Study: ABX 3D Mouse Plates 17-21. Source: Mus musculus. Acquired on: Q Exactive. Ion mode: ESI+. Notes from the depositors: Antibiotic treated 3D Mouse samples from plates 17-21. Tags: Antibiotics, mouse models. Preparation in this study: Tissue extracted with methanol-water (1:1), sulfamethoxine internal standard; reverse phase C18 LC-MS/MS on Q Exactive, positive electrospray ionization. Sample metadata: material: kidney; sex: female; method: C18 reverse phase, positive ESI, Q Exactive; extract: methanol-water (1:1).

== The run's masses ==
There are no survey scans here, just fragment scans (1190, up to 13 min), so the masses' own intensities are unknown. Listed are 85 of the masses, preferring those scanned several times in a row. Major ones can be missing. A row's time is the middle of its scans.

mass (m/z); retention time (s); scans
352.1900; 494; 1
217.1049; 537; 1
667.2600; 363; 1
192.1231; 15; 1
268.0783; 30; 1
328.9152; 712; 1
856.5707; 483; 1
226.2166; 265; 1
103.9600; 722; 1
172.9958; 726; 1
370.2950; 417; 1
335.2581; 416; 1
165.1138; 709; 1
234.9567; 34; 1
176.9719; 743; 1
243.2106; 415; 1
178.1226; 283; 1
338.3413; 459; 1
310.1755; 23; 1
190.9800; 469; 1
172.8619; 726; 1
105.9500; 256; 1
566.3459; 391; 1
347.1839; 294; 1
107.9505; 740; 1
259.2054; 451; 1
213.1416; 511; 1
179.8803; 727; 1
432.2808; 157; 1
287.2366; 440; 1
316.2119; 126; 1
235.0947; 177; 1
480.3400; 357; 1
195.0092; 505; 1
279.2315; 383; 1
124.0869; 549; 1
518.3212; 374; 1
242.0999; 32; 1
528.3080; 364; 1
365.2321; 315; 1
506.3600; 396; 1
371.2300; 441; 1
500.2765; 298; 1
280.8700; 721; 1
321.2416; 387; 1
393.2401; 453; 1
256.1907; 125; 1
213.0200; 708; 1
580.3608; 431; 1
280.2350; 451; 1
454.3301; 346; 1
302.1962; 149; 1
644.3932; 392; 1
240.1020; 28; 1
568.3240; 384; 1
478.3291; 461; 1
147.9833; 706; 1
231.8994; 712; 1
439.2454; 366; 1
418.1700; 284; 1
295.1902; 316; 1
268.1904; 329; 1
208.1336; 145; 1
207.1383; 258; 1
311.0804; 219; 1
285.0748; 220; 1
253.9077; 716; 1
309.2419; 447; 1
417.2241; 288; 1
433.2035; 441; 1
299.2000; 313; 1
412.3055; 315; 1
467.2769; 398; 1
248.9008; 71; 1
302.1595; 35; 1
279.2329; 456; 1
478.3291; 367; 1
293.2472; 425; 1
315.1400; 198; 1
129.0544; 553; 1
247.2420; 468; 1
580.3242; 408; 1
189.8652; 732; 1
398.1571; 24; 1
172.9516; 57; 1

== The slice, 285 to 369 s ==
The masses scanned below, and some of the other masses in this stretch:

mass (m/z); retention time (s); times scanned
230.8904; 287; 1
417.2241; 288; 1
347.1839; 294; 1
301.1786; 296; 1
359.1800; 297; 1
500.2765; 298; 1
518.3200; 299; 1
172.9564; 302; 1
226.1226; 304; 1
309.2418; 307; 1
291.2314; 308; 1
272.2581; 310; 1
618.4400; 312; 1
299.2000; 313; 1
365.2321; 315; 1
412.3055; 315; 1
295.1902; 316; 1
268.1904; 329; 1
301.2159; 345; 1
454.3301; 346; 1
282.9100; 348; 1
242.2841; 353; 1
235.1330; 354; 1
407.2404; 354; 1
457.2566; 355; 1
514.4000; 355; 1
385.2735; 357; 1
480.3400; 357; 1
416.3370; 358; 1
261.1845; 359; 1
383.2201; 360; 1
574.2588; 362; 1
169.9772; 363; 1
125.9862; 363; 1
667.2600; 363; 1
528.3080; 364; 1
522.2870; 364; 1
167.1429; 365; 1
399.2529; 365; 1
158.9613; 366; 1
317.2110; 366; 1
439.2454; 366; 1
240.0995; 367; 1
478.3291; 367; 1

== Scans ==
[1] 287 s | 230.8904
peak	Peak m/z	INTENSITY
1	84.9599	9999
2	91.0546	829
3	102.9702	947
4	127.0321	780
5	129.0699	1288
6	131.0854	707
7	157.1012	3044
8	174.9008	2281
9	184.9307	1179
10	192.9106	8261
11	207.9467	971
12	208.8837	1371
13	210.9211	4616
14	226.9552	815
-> Likely inorganic or metal-containing ion.

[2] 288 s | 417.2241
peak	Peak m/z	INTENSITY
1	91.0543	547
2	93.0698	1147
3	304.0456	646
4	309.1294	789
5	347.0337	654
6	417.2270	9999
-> Composition C22H34NaO6+; not identified further.
Annotated peaks:
  91.0543 = C7H7+
  93.0698 = C7H9+
  309.1294 = C14H22NaO6+ (C8H12 lost)
  417.2270 = C22H34NaO6+ (precursor)

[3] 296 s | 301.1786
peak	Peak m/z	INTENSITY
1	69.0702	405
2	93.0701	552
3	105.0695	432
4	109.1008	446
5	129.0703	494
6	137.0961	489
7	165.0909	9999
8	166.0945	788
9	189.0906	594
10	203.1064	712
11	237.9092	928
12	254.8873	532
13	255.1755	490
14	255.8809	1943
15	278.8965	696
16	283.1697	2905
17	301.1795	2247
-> Ion formula probably C19H25O3+. This ion alone may not settle the call.
Annotated peaks:
  69.0702 = C5H9+
  93.0701 = C7H9+
  105.0695 = C8H9+ (C11H16O3 lost)
  109.1008 = C8H13+ (C11H12O3 lost)
  129.0703 = C10H9+ (C9H16O3 lost)
  137.0961 = C9H13O+ (C10H12O2 lost)
  165.0909 = C10H13O2+ (C9H12O lost)
  189.0906 = C12H13O2+ (C7H12O lost)
  203.1064 = C13H15O2+ (C6H10O lost)
  255.1755 = C18H23O+ (CH2O2 lost)
  283.1697 = C19H23O2+ (H2O lost)
  301.1795 = C19H25O3+ (precursor)

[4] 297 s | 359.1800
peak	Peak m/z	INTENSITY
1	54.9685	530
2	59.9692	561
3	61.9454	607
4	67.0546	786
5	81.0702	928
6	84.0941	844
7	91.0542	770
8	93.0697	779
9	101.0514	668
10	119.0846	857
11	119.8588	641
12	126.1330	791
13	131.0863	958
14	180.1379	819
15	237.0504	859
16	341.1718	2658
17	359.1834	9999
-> Low-mass fragments fit 93.0697 C7H9+, 91.0542 C7H7+, 81.0702 C6H9+, 67.0546 C5H7+.

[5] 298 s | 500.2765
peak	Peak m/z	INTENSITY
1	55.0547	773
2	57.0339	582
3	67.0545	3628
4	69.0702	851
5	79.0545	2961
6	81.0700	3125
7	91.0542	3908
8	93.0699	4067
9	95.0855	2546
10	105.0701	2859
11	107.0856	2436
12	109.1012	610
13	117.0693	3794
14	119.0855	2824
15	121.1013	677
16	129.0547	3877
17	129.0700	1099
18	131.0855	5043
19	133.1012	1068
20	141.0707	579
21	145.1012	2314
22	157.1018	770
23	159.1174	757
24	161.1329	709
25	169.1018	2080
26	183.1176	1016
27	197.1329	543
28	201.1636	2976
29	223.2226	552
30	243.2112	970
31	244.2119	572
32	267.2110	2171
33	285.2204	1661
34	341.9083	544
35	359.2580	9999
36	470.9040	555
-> Fragments are those of a lysophosphatidylethanolamine. Mass fits LPE 20:5, C25H42NO7P, as [M+H]+.
Annotated peaks:
  55.0547 = C4H7+
  57.0339 = C3H5O+
  67.0545 = C5H7+
  69.0702 = C5H9+
  79.0545 = C6H7+
  81.0700 = C6H9+
  91.0542 = C7H7+
  93.0699 = C7H9+
  95.0855 = C7H11+
  105.0701 = C8H9+
  107.0856 = C8H11+
  109.1012 = C8H13+
  117.0693 = C9H9+
  119.0855 = C9H11+
  121.1013 = C9H13+
  129.0547 = C6H9O3+
  129.0700 = C10H9+
  131.0855 = C10H11+
  133.1012 = C10H13+
  141.0707 = C11H9+
  145.1012 = C11H13+
  157.1018 = C12H13+
  159.1174 = C12H15+
  161.1329 = C12H17+
  169.1018 = C13H13+
  183.1176 = C14H15+
  197.1329 = C15H17+
  201.1636 = C15H21+
  243.2112 = C18H27+
  267.2110 = C20H27+
  285.2204 = C20H29O+
  359.2580 = C23H35O3+ (C2H8NO4P lost)

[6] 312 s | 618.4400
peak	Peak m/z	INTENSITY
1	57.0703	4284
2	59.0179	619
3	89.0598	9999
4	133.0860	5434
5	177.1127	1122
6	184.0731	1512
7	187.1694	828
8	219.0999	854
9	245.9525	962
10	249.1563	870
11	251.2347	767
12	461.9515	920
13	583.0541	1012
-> [M+NH4]+ of C29H60O12; best candidate, uncertain: CCCCCCCOCCOCCOCCOCCOCCOCCOCCOCCOCCOCCOCCO. Class: Organooxygen compounds.
Annotated peaks:
  57.0703 = C4H9+
  89.0598 = C4H9O2+
  133.0860 = C6H13O3+
  177.1127 = C8H17O4+
  187.1694 = C11H23O2+
Structure candidates for C29H60O12 [M+NH4]+, most likely first:
  CCCCCCCOCCOCCOCCOCCOCCOCCOCCOCCOCCOCCOCCO 0.60
  not listed 0.40

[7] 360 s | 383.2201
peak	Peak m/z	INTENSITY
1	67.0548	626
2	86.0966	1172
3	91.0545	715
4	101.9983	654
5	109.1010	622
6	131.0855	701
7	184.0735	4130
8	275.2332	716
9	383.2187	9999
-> Low-mass fragments fit 131.0855 C10H11+, 109.1010 C8H13+, 91.0545 C7H7+, 86.0966 C5H12N+, 67.0548 C5H7+.

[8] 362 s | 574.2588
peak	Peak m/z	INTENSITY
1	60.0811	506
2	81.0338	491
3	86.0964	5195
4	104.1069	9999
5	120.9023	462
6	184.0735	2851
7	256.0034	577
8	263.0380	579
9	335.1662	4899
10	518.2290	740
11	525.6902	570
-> Low-mass fragments fit 104.1069 C5H14NO+, 86.0964 C5H12N+, 60.0811 C3H10N+.

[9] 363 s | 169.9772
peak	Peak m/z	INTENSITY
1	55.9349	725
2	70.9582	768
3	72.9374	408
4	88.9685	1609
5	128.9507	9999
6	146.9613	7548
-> Likely inorganic or metal-containing ion.

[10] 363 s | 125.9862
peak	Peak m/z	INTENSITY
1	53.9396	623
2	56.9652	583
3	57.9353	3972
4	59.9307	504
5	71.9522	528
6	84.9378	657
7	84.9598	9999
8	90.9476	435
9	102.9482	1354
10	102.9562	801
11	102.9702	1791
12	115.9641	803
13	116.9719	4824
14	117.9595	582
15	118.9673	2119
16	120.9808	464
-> Likely inorganic or metal-containing ion.

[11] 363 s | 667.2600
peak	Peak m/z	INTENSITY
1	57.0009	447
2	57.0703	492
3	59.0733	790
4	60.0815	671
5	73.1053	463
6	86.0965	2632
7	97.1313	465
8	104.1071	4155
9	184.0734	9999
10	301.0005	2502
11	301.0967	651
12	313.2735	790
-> Low-mass fragments fit 104.1071 C5H14NO+, 86.0965 C5H12N+.

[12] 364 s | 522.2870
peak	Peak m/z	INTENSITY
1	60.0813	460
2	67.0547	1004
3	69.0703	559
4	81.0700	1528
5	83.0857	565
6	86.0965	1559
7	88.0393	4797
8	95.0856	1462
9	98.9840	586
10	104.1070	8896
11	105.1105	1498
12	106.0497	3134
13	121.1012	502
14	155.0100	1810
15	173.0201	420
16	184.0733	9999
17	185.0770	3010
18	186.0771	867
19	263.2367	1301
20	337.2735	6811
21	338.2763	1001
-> Low-mass fragments fit 121.1012 C9H13+, 106.0497 C3H8NO3+, 104.1070 C5H14NO+, 95.0856 C7H11+, 88.0393 C3H6NO2+, 86.0965 C5H12N+, 83.0857 C6H11+, 81.0700 C6H9+, 69.0703 C5H9+, 67.0547 C5H7+.

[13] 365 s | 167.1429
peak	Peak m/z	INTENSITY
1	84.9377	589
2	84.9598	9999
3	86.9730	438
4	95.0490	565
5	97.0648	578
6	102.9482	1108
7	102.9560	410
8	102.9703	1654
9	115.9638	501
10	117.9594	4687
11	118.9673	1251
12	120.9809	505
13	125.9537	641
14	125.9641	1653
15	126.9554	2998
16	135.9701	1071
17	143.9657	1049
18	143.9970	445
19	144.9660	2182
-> Likely inorganic or metal-containing ion.

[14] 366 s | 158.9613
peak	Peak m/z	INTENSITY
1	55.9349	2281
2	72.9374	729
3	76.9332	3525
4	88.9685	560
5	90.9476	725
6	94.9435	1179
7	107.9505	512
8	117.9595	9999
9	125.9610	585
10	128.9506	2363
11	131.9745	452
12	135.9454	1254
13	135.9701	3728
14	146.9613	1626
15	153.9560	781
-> Likely salt cluster ion.

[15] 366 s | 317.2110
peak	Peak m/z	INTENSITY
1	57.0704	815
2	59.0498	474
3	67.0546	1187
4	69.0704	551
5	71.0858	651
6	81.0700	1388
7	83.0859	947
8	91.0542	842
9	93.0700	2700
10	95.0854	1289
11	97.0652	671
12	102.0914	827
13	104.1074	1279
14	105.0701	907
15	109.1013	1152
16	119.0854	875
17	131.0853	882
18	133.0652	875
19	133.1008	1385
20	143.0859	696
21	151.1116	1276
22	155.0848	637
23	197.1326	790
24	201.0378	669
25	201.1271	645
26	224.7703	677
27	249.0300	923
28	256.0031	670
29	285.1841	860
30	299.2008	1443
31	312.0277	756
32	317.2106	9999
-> C20H29O3+; most likely C20H28O3 as [M+H]+. No structure assigned.
Annotated peaks:
  57.0704 = C4H9+
  59.0498 = C3H7O+
  67.0546 = C5H7+
  69.0704 = C5H9+
  71.0858 = C5H11+
  81.0700 = C6H9+
  83.0859 = C6H11+
  91.0542 = C7H7+
  93.0700 = C7H9+
  95.0854 = C7H11+
  97.0652 = C6H9O+
  105.0701 = C8H9+
  109.1013 = C8H13+
  119.0854 = C9H11+ (C11H18O3 lost)
  131.0853 = C10H11+ (C10H18O3 lost)
  133.0652 = C9H9O+ (C11H20O2 lost)
  133.1008 = C10H13+ (C10H16O3 lost)
  143.0859 = C11H11+ (C9H18O3 lost)
  151.1116 = C10H15O+ (C10H14O2 lost)
  155.0848 = C12H11+ (C8H18O3 lost)
  197.1326 = C15H17+ (C5H12O3 lost)
  201.1271 = C14H17O+ (C6H12O2 lost)
  285.1841 = C19H25O2+ (CH4O lost)
  299.2008 = C20H27O2+ (H2O lost)
  317.2106 = C20H29O3+ (precursor)
Structure candidates for C20H28O3 [M+H]+, most likely first:
  Cafestol, CC12CCc3occc3C1CCC13CC(CCC12)C(O)(CO)C3 0.48
  CC(C)(O)c1ccc2c(c1)CCC1C(C)(C(=O)O)CCCC21C 0.12
  not listed 0.40

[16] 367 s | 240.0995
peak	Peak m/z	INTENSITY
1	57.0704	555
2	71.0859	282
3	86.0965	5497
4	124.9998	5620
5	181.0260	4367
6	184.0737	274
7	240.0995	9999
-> [M]+ of C8H19NO5P; a weak lead is C[N+](C)(C)CCOP(=O)(O)OCCC=O or something close to it. Class: Organic phosphoric acids and derivatives.
Annotated peaks:
  57.0704 = C4H9+ (C4H10NO5P lost)
  71.0859 = C5H11+ (C3H8NO5P lost)
  86.0965 = C5H12N+ (C3H7O5P lost)
  124.9998 = C2H6O4P+ (C6H13NO lost)
  181.0260 = C5H10O5P+ (C3H9N lost)
  184.0737 = C5H15NO4P+ (C3H4O lost)
  240.0995 = C8H19NO5P+ (precursor)

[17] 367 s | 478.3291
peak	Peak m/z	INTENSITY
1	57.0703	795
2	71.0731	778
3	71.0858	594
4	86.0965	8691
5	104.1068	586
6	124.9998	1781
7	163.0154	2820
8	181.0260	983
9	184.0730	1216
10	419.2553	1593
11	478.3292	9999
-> A weak lead: LPC 16:0, C24H50NO7P, [M+H-H2O]+.
Annotated peaks:
  57.0703 = C4H9+
  71.0858 = C5H11+
  86.0965 = C5H12N+
  104.1068 = C5H14NO+
  124.9998 = C2H6O4P+
  163.0154 = C5H8O4P+
  181.0260 = C5H10O5P+
  184.0730 = C5H15NO4P+
  419.2553 = C21H40O6P+ (C3H9N lost)
  478.3292 = C24H49NO6P+ (precursor)

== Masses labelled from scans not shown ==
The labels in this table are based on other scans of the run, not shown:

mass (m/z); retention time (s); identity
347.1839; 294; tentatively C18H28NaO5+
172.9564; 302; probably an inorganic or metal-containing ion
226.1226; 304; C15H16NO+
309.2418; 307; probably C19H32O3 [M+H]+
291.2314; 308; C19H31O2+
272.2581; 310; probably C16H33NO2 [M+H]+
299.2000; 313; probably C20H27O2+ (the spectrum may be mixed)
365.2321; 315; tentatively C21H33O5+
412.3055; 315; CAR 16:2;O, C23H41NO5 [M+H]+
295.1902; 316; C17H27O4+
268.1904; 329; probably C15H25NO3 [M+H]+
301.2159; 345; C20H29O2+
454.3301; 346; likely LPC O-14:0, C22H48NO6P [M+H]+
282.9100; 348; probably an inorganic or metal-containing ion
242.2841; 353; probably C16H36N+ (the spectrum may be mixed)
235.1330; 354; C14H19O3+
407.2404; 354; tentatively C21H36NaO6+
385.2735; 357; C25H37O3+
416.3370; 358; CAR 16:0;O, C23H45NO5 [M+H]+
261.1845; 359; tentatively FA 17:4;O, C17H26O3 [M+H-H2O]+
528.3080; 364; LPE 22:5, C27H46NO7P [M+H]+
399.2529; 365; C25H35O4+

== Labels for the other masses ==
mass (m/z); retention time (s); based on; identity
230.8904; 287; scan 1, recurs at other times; probably an inorganic or metal-containing ion (perhaps background, or a peak's tail)
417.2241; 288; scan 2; C22H34NaO6+
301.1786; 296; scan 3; tentatively C19H25O3+
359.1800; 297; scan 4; not assigned
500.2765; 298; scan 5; LPE 20:5, C25H42NO7P [M+H]+
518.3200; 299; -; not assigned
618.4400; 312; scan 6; tentatively CCCCCCCOCCOCCOCCOCCOCCOCCOCCOCCOCCOCCOCCO, C29H60O12 [M+NH4]+, usually a lab contaminant
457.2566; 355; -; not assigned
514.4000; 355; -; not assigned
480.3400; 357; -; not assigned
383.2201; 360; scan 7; not assigned
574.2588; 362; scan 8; not assigned
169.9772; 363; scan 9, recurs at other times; probably an inorganic or metal-containing ion (perhaps background, or a peak's tail)
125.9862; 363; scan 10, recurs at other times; probably an inorganic or metal-containing ion (perhaps background, or a peak's tail)
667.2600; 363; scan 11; not assigned
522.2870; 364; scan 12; not assigned
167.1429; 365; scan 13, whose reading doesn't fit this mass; not assigned
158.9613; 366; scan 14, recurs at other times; probably a salt cluster ion (perhaps background, or a peak's tail)
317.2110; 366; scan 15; probably C20H28O3 [M+H]+
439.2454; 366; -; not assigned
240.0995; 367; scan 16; tentatively C[N+](C)(C)CCOP(=O)(O)OCCC=O or an isomer, C8H19NO5P [M]+
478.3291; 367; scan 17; tentatively LPC 16:0, C24H50NO7P [M+H-H2O]+